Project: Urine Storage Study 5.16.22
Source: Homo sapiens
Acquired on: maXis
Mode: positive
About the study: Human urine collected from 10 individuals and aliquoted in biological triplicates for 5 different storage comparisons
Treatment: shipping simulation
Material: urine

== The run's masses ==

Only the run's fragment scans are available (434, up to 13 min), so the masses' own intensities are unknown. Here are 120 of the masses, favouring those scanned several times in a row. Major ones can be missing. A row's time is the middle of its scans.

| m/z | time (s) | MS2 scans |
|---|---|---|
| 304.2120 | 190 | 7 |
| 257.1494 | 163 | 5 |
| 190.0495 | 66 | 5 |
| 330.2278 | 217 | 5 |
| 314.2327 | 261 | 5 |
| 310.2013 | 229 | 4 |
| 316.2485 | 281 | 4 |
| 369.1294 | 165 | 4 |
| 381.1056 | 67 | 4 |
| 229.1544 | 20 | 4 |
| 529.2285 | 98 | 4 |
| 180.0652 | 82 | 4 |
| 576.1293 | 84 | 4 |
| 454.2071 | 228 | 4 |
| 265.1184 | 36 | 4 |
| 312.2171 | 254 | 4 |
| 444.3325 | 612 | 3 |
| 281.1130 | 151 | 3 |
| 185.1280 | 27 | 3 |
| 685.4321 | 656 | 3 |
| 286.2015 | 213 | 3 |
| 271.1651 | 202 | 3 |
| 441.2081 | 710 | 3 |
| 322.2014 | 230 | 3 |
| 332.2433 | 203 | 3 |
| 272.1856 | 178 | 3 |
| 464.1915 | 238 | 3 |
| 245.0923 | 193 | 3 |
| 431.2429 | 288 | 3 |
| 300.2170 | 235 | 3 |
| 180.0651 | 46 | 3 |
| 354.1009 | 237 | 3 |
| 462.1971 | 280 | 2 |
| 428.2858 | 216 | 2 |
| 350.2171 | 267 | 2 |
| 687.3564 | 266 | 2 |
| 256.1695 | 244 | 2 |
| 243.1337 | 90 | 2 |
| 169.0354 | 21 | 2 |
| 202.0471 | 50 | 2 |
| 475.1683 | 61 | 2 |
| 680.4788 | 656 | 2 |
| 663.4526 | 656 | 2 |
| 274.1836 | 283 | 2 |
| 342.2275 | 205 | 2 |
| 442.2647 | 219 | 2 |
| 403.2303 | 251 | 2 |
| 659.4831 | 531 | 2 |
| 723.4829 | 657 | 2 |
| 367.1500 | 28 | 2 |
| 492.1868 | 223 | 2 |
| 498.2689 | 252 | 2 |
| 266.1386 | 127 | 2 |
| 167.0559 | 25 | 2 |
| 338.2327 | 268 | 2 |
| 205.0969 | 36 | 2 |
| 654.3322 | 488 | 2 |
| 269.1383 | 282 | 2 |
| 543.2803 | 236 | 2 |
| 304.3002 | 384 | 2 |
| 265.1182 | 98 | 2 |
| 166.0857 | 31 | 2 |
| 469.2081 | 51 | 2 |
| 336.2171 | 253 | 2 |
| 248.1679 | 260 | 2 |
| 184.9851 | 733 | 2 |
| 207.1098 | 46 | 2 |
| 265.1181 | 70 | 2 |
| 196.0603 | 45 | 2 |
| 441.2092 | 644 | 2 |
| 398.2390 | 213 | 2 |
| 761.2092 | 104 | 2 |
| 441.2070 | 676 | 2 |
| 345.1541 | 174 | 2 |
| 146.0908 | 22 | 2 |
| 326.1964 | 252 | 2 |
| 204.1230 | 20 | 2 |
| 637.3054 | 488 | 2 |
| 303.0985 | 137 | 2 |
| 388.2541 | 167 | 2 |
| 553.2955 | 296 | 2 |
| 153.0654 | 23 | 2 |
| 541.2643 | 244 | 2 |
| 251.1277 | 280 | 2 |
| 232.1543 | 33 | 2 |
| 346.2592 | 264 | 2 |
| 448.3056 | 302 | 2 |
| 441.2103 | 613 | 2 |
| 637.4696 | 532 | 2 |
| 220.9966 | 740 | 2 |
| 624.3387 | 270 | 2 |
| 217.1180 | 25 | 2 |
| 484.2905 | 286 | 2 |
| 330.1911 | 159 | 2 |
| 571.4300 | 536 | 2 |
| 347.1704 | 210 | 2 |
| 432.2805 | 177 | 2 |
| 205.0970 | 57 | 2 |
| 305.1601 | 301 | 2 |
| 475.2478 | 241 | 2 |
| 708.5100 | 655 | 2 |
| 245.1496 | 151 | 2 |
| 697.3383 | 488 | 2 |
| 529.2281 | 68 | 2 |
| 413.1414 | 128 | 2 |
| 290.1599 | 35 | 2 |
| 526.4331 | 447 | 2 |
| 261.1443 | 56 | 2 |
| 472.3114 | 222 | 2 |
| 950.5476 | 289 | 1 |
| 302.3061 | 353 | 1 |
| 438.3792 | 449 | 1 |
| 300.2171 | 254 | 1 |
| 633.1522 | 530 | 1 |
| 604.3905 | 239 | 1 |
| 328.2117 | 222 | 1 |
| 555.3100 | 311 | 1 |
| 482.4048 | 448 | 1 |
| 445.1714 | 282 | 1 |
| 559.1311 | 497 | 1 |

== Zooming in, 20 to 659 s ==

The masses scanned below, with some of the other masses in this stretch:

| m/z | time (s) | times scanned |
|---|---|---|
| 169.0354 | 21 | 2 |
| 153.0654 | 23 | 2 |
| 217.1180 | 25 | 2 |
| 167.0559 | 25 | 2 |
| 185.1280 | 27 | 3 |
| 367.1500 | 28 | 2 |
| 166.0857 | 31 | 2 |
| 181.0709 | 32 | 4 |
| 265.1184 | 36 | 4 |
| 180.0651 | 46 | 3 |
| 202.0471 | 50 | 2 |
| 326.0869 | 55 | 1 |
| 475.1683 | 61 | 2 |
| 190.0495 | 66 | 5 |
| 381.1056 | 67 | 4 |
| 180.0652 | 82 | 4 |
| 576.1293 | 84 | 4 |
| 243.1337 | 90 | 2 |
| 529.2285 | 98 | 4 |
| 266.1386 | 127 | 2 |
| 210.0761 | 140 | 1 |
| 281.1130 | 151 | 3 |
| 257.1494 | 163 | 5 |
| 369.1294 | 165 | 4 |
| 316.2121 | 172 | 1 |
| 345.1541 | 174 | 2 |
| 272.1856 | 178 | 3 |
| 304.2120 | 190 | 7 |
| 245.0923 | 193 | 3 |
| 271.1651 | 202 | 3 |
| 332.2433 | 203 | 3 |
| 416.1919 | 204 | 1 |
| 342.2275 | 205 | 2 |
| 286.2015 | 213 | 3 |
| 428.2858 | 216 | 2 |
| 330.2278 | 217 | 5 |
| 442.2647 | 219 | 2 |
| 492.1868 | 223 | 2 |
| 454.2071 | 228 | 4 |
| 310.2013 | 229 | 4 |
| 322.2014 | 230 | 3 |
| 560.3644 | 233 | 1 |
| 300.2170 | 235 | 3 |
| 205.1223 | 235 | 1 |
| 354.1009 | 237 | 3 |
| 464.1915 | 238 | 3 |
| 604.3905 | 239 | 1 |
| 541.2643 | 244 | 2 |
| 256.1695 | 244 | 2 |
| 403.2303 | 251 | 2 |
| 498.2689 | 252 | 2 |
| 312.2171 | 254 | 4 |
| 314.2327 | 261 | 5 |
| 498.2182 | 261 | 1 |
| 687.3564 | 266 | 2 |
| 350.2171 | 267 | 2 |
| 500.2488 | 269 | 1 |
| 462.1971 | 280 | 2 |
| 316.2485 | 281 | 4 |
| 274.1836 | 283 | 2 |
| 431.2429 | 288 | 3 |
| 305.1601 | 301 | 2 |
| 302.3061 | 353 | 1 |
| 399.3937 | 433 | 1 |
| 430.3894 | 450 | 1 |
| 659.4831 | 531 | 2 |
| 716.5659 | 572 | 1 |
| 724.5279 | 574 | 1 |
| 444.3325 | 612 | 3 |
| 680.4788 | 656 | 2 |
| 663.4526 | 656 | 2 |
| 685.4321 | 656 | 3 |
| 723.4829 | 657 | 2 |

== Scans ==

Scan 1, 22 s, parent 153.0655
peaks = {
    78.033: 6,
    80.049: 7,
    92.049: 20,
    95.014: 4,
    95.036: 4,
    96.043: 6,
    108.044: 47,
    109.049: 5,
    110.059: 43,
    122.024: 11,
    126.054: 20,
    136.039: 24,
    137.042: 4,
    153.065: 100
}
[M+H]+ of C7H8N2O2. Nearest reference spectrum N1-Methyl-2-pyridone-5-carboxamide, Cn1cc(C(=N)O)ccc1=O; the fit is partial, so an isomer is as likely. Belongs to Organoheterocyclic compounds > Pyridines and derivatives.
Peaks:
78.033 C5H4N+ loss of C2H5NO2
80.049 C5H6N+ loss of C2H3NO2
92.049 C6H6N+ loss of CH3NO2
108.044 C6H6NO+ loss of CH3NO
110.059 C6H8NO+ loss of HNCO
122.024 C6H4NO2+ loss of CH5N
136.039 C7H6NO2+ loss of NH3
153.065 C7H9N2O2+ (precursor)

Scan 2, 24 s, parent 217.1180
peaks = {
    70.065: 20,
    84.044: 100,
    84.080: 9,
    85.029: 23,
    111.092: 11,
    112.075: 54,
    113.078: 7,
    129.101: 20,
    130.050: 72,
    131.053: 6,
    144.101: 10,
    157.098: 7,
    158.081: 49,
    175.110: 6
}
C9H17N2O4+; most likely C9H16N2O4 as [M+H]+. No structure assigned. Class: Carboxylic acids and derivatives.
Peaks:
70.065 C4H8N+
84.044 C4H6NO+
84.080 C5H10N+
85.029 C4H5O2+
111.092 C6H11N2+
112.075 C6H10NO+
129.101 C6H13N2O+ loss of C3H4O3
130.050 C5H8NO3+ loss of C4H9NO
144.101 C7H14NO2+ loss of C2H3NO2
158.081 C7H12NO3+ loss of C2H5NO
Ranked candidates for C9H16N2O4 [M+H]+:
N-acetyltheanine, CCNC(=O)CCC(NC(C)=O)C(=O)O, p=21%
none of these, p=79%

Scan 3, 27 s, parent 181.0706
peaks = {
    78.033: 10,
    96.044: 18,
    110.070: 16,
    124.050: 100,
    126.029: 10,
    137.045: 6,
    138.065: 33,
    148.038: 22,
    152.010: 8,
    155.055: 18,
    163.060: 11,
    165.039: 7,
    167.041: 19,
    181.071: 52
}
C7H9N4O2+; most likely C7H8N4O2 as [M+H]+. No structure assigned.
Peaks:
78.033 C5H4N+
96.044 C5H6NO+ loss of C2H3N3O
110.070 C5H8N3+ loss of C2HNO2
124.050 C5H6N3O+ loss of C2H3NO
126.029 C4H4N3O2+ loss of C3H5N
137.045 C5H5N4O+ loss of C2H4O
148.038 C6H4N4O+•
155.055 C5H7N4O2+ loss of C2H2
165.039 C6H5N4O2+ loss of CH4
181.071 C7H9N4O2+ (precursor)

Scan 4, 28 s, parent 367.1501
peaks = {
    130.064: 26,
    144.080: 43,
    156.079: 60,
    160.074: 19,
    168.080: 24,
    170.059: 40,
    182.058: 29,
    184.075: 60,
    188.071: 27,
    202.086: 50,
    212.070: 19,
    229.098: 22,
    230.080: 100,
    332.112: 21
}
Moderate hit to 1-beta-D-Glucopyranosyl-L-tryptophan, C1(n2cc(CC(N)C(=O)O)c3ccccc32)OC(CO)C(O)C(O)C1O; C17H22N2O7 as [M+H]+. The formula is firmer than the structure.
Peaks:
130.064 C9H8N+
144.080 C10H10N+
156.079 C11H10N+
160.074 C10H10NO+
168.080 C12H10N+
170.059 C11H8NO+
182.058 C12H8NO+
184.075 C12H10NO+
188.071 C11H10NO2+
202.086 C12H12NO2+
230.080 C13H12NO3+
332.112 C17H18NO6+ loss of H2O + NH3

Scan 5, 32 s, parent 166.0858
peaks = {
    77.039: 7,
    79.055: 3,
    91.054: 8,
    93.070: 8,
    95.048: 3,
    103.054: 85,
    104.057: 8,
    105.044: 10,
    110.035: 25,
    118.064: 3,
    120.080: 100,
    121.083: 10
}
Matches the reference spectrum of Phenylalanine. Formula C9H11NO2, ion [M+H]+, structure NC(Cc1ccccc1)C(=O)O.
Peaks:
79.055 C6H7+ loss of C3H5NO2
91.054 C7H7+ benzyl/tropylium
93.070 C7H9+ loss of C2H3NO2
95.048 C6H7O+ loss of C3H5NO
103.054 C8H7+ loss of CH5NO2
118.064 C8H8N+ loss of CH4O2
120.080 C8H10N+ phenylalanine immonium

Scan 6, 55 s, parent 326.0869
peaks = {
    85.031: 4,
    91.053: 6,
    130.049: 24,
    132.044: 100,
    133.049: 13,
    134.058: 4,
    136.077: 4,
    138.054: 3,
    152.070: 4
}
The ion is C14H16NO8+.
Peaks:
130.049 C5H8NO3+
132.044 C8H6NO+
152.070 C8H10NO2+

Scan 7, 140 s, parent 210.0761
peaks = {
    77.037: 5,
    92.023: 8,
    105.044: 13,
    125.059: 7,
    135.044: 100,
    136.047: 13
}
The ion is C10H12NO4+.
Peaks:
125.059 C7H9O2+ loss of C3H3NO2
135.044 C8H7O2+ loss of C2H5NO2

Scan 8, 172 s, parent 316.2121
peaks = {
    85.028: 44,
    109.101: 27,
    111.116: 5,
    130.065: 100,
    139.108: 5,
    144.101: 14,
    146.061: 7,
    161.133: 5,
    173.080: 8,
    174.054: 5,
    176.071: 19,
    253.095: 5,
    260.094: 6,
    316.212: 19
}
Fragments are those of a acylcarnitine. Mass fits CAR 9:1;O, C16H29NO5, as [M+H]+.
Peaks:
85.028 C4H5O2+
109.101 C8H13+
111.116 C8H15+
130.065 C9H8N+
144.101 C7H14NO2+
161.133 C12H17+
173.080 C8H13O4+
316.212 C16H30NO5+ (precursor)

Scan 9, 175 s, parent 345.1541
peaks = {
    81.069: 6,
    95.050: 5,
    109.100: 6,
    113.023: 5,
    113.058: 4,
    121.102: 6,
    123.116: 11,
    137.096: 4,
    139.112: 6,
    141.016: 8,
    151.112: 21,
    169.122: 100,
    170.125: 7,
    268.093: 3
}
C16H25O8+; most likely C16H24O8 as [M+H]+. No structure assigned.
Peaks:
81.069 C6H9+
109.100 C8H13+
113.023 C5H5O3+
123.116 C9H15+
169.122 C10H17O2+

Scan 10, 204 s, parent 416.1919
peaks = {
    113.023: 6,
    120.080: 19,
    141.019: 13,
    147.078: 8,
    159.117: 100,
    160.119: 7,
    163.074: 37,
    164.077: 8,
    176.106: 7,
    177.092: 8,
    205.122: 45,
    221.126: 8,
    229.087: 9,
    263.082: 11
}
C19H30NO9+; most likely C19H26O9 as [M+NH4]+. No structure assigned.
Peaks:
113.023 C5H5O3+
159.117 C12H15+
163.074 C10H11O2+
176.106 C11H14NO+
205.122 C13H17O2+

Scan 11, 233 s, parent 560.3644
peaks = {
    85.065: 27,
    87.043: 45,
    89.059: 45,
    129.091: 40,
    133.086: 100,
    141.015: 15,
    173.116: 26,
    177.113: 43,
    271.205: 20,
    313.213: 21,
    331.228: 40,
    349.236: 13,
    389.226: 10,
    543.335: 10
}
C25H54NO12+; most likely C25H50O12 as [M+NH4]+. No structure assigned.
Peaks:
85.065 C5H9O+
87.043 C4H7O2+
89.059 C4H9O2+
129.091 C7H13O2+
133.086 C6H13O3+
271.205 C19H27O+
543.335 C25H51O12+ loss of NH3
Ranked candidates for C25H50O12 [M+NH4]+:
C=CCOCCOCCOCCOCCOCCOCCOCCOCCOCCOCCOCCO, p=30%
COC(=O)CCOCCOCCOCCOCCOCCOCCOCCOCCOCCOC(C)C, p=4%
C=C(C)OCCOCCOCCOCCOCCOCCOCCOCCOCCOCCOCCO (in silico), p=3%
none of these, p=63%

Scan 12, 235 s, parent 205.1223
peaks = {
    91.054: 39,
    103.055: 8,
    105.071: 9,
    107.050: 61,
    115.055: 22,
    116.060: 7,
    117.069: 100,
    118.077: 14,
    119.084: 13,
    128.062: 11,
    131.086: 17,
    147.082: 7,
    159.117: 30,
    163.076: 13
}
[M+H-H2O]+ of C13H18O3: 2-Hydroxyibuprofen, CC(C(=O)O)c1ccc(CC(C)(C)O)cc1.
Peaks:
91.054 C7H7+ benzyl/tropylium
103.055 C8H7+
107.050 C7H7O+ loss of C6H10O
117.069 C9H9+ loss of C4H8O2
118.077 C9H10+•
119.084 C9H11+ loss of C4H6O2
128.062 C10H8+•
131.086 C10H11+ loss of C3H6O2
159.117 C12H15+ loss of CH2O2
Ranked candidates for C13H18O3 [M+H-H2O]+:
2-Hydroxyibuprofen, CC(C(=O)O)c1ccc(CC(C)(C)O)cc1, p=91%
none of these, p=9%

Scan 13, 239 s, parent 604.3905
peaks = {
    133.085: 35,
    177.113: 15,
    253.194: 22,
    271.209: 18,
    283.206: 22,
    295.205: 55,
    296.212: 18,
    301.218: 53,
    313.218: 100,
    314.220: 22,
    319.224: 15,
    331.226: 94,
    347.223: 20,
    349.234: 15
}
Unknown.

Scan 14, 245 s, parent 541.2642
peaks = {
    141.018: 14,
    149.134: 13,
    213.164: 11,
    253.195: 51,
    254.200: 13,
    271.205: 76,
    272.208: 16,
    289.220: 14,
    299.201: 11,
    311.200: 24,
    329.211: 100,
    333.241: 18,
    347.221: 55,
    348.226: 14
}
C27H41O11+; most likely C27H40O11 as [M+H]+. No structure assigned. Class: Steroids and steroid derivatives.
Peaks:
141.018 C6H5O4+
213.164 C16H21+
253.195 C19H25+
271.205 C19H27O+
299.201 C20H27O2+
311.200 C21H27O2+
329.211 C21H29O3+
333.241 C21H33O3+
347.221 C21H31O4+
Ranked candidates for C27H40O11 [M+H]+:
CC12CCC(OC3OC(C(=O)O)C(O)C(O)C3O)CC1CCC1C2C(=O)CC2(C)C1CCC2(O)C(=O)CO, p=14%
CC12CCC(O)CC1CCC1C2C(=O)CC2(C)C1CCC2(O)C(=O)COC1OC(C(=O)O)C(O)C(O)C1O, p=10%
Tetrahydroaldosterone-3-glucuronide, CC12CCC(OC3OC(C(=O)O)C(O)C(O)C3O)CC1CCC1C2C2CC3(C(O)O2)C(C(=O)CO)CCC13, p=7%
none of these, p=69%

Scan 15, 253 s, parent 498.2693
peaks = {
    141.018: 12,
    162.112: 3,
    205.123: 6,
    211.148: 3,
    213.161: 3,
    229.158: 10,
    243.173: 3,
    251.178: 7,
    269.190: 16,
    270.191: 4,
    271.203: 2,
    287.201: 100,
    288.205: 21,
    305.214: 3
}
C25H40NO9+; most likely C25H36O9 as [M+NH4]+. No structure assigned.
Peaks:
141.018 C6H5O4+
205.123 C13H17O2+
229.158 C16H21O+
251.178 C19H23+
269.190 C19H25O+
287.201 C19H27O2+
Ranked candidates for C25H36O9 [M+NH4]+:
11-Oxo-androsterone glucuronide, CC12CC(=O)C3C(CCC4CC(OC5OC(C(=O)O)C(O)C(O)C5O)CCC43C)C1CCC2=O, p=14%
none of these, p=86%

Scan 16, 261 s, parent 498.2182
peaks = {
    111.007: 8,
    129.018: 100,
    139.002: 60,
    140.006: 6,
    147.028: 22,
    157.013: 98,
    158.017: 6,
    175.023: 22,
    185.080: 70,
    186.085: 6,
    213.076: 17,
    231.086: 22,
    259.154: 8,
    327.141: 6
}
C20H36NO13+; most likely C20H32O13 as [M+NH4]+. No structure assigned.
Peaks:
111.007 C5H3O3+
129.018 C5H5O4+
147.028 C5H7O5+
157.013 C6H5O5+
175.023 C6H7O6+
185.080 C9H13O4+
231.086 C10H15O6+
259.154 C13H23O5+

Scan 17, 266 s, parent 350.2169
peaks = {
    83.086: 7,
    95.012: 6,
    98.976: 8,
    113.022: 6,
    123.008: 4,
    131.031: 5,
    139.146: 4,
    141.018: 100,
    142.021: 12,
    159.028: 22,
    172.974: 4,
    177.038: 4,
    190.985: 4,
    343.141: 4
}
Low-mass fragments fit 113.022 C5H5O3+, 95.012 C5H3O2+.

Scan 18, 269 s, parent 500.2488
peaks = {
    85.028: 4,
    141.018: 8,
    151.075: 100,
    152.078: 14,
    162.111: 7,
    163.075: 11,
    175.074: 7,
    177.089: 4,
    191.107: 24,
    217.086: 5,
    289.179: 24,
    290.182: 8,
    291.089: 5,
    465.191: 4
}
C24H38NO10+; most likely C24H34O10 as [M+NH4]+. No structure assigned.
Peaks:
85.028 C4H5O2+
141.018 C6H5O4+
151.075 C9H11O2+
163.075 C10H11O2+
175.074 C11H11O2+
191.107 C12H15O2+
217.086 C13H13O3+
289.179 C18H25O3+

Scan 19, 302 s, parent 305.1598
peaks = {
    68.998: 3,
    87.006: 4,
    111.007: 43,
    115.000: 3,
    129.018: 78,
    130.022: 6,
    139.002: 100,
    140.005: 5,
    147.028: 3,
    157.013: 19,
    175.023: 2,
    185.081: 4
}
C14H25O7+; most likely C14H24O7 as [M+H]+. No structure assigned. Class: Carboxylic acids and derivatives.
Peaks:
111.007 C5H3O3+
129.018 C5H5O4+
157.013 C6H5O5+
Ranked candidates for C14H24O7 [M+H]+:
CCCCOC(=O)CC(O)(CC(=O)OCC)C(=O)OCC, p=6%
5-butoxy-3-butoxycarbonyl-3-hydroxy-5-oxopentanoic acid, CCCCOC(=O)CC(O)(CC(=O)O)C(=O)OCCCC, p=5%
1,3-Dibutyl citrate, CCCCOC(=O)CC(O)(CC(=O)OCCCC)C(=O)O, p=5%
none of these, p=84%

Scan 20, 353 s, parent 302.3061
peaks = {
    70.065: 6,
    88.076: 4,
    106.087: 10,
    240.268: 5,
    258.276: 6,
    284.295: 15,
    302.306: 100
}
The ion is C18H40NO2+.
Peaks:
240.268 C16H34N+ loss of C2H6O2
284.295 C18H38NO+ loss of H2O
302.306 C18H40NO2+ (precursor)

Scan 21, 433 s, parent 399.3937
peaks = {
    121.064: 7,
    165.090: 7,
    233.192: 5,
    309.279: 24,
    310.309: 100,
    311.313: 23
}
C24H51N2O2+; most likely C24H51N2O2 as [M]+. No structure assigned. Class: Fatty Acyls.
Peaks:
121.064 C8H9O+
310.309 C20H40NO+ loss of C4H11NO
Ranked candidates:
2-hydroxyethyl-dimethyl-[2-(octadecanoylamino)ethyl]azanium, CCCCCCCCCCCCCCCCCC(=O)NCC[N+](C)(C)CCO as [M]+, p=12%
CCCCCCCCCCCCCCCCC(=O)NCCC[N+](C)(C)CCO as [M]+, p=11%
N-[2-[ethyl(2-hydroxyethyl)amino]ethyl]octadecanamide, CCCCCCCCCCCCCCCCCC(=O)NCCN(CC)CCO as [M+H]+, p=3%
none of these, p=74%

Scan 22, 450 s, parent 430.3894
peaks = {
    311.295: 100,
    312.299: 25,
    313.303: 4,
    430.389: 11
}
[M]+ of C25H52NO4; a weak lead is bis(2-hydroxyethyl)-methyl-(2-octadecanoyloxyethyl)azanium, CCCCCCCCCCCCCCCCCC(=O)OCC[N+](C)(CCO)CCO or something close to it.
Peaks:
311.295 C20H39O2+
430.389 C25H52NO4+ (precursor)

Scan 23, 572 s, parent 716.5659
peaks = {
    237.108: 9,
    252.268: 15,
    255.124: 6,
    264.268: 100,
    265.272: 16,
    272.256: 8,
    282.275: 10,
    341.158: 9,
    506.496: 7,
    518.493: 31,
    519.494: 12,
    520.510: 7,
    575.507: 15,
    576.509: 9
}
C40H78NO9+; most likely C40H77NO9 as [M+H]+. No structure assigned. Class: Sphingolipids.
Peaks:
252.268 C17H34N+
264.268 C18H34N+
272.256 C16H34NO2+
341.158 C17H25O7+
518.493 C34H64NO2+

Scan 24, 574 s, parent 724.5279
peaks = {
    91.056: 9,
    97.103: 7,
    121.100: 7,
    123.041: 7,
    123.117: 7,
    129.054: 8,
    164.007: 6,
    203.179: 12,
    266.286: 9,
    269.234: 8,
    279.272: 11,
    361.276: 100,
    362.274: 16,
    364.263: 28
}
The ion is C41H75NO7P+. Class: Glycerophospholipids.
Peaks:
123.117 C9H15+
129.054 C6H9O3+
203.179 C15H23+
361.276 C26H35N+•
364.263 C25H34NO+

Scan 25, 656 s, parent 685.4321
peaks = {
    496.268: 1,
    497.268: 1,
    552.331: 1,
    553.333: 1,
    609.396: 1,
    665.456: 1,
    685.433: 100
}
Ion formula probably C42H63NaO4P+. This ion alone may not settle the call.

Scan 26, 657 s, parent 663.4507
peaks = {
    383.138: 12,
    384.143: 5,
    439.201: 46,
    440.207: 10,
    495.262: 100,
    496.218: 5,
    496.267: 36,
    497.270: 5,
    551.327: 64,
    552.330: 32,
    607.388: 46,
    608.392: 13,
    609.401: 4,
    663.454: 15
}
The ion is C42H64O4P+. Class: Organic phosphoric acids and derivatives.
Peaks:
383.138 C22H24O4P+
439.201 C26H32O4P+
495.262 C30H40O4P+
551.327 C34H48O4P+
607.388 C38H56O4P+ loss of C4H8
663.454 C42H64O4P+ (precursor)

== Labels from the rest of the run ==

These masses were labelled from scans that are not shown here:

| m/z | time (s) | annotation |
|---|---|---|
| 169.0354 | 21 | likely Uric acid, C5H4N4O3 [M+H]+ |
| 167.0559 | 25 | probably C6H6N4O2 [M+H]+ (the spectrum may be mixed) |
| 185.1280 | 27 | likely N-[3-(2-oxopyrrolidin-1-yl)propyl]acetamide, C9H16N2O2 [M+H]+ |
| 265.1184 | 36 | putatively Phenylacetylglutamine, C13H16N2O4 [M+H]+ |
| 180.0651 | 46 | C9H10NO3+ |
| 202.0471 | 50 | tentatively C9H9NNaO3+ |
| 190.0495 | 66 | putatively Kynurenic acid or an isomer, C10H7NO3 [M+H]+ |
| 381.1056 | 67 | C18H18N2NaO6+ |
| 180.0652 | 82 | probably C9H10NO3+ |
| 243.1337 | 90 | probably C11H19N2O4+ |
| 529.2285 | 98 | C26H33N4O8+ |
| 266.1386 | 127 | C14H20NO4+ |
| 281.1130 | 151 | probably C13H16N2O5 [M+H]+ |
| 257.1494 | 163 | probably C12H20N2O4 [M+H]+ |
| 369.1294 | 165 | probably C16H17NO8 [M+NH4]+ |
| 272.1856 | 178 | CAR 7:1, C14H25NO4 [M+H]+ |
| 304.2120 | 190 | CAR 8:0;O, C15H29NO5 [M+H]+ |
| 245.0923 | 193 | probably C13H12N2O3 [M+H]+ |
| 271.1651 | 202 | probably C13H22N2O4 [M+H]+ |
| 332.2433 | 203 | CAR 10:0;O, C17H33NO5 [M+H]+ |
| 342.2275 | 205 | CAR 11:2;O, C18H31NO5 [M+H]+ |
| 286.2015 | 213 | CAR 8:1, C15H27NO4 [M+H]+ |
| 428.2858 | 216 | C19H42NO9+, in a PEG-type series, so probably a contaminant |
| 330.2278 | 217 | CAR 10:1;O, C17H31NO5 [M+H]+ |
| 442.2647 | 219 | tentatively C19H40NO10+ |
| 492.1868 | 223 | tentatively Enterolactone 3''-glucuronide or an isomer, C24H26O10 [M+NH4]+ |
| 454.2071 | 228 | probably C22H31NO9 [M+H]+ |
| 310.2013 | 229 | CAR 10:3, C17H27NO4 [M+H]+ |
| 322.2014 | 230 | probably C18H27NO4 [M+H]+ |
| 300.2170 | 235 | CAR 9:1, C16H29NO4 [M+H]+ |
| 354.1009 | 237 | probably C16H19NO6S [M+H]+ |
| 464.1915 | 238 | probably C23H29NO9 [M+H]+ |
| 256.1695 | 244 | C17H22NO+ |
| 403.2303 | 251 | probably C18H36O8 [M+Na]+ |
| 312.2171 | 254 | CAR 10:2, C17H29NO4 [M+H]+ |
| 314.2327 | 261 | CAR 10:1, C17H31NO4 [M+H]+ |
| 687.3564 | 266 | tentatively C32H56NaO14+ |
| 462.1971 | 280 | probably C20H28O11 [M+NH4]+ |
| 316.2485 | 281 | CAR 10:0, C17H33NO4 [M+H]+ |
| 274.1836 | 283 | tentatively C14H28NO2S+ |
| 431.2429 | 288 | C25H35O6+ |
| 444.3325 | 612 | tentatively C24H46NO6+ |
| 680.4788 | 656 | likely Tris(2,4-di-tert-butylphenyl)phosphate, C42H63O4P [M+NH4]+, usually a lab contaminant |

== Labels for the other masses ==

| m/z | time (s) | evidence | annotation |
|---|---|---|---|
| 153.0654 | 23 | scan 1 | tentatively N1-Methyl-2-pyridone-5-carboxamide or an isomer, C7H8N2O2 [M+H]+ |
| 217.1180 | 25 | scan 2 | probably C9H16N2O4 [M+H]+ |
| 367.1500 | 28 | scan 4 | tentatively 1-beta-D-Glucopyranosyl-L-tryptophan or an isomer, C17H22N2O7 [M+H]+ |
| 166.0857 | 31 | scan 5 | putatively Phenylalanine, C9H11NO2 [M+H]+ |
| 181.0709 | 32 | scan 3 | probably C7H8N4O2 [M+H]+ |
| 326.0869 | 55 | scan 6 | C14H16NO8+ |
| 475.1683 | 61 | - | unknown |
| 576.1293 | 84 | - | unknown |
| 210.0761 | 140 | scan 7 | C10H12NO4+ |
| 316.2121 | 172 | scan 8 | CAR 9:1;O, C16H29NO5 [M+H]+ |
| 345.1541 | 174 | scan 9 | probably C16H24O8 [M+H]+ |
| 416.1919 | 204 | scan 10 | probably C19H26O9 [M+NH4]+ |
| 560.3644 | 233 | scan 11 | probably C25H50O12 [M+NH4]+, in a PEG-type series, so probably a contaminant |
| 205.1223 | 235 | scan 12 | 2-Hydroxyibuprofen, C13H18O3 [M+H-H2O]+ |
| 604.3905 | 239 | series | likely a PEG-type polymer or detergent, one of a series with steps of C2H4O |
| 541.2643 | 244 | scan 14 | probably C27H40O11 [M+H]+ |
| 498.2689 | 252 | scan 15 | probably C25H36O9 [M+NH4]+ |
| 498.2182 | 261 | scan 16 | probably C20H32O13 [M+NH4]+ |
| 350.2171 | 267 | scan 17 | unknown |
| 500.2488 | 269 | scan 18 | probably C24H34O10 [M+NH4]+ |
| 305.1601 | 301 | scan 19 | probably C14H24O7 [M+H]+ |
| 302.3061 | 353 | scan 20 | C18H40NO2+ |
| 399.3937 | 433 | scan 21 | probably C24H51N2O2 [M]+ |
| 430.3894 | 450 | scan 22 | tentatively bis(2-hydroxyethyl)-methyl-(2-octadecanoyloxyethyl)azanium or an isomer, C25H52NO4 [M]+, usually a lab contaminant |
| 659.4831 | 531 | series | likely a PEG-type polymer or detergent, one of a series with steps of C2H4O |
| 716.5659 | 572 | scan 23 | probably C40H77NO9 [M+H]+ |
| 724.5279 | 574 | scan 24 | C41H75NO7P+ |
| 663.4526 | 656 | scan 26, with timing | probably [M+H]+ of the molecule that gives 680.4788 (likely Tris(2,4-di-tert-butylphenyl)phosphate), usually a lab contaminant |
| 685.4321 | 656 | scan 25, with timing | probably [M+Na]+ of the molecule that gives 680.4788 (likely Tris(2,4-di-tert-butylphenyl)phosphate), usually a lab contaminant |
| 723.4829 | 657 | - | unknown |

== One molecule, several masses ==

- At 656 s, 3 masses probably come from one molecule, likely Tris(2,4-di-tert-butylphenyl)phosphate (C42H63O4P), usually a lab contaminant: 680.4788 [M+NH4]+, 663.4526 [M+H]+ and 685.4321 [M+Na]+.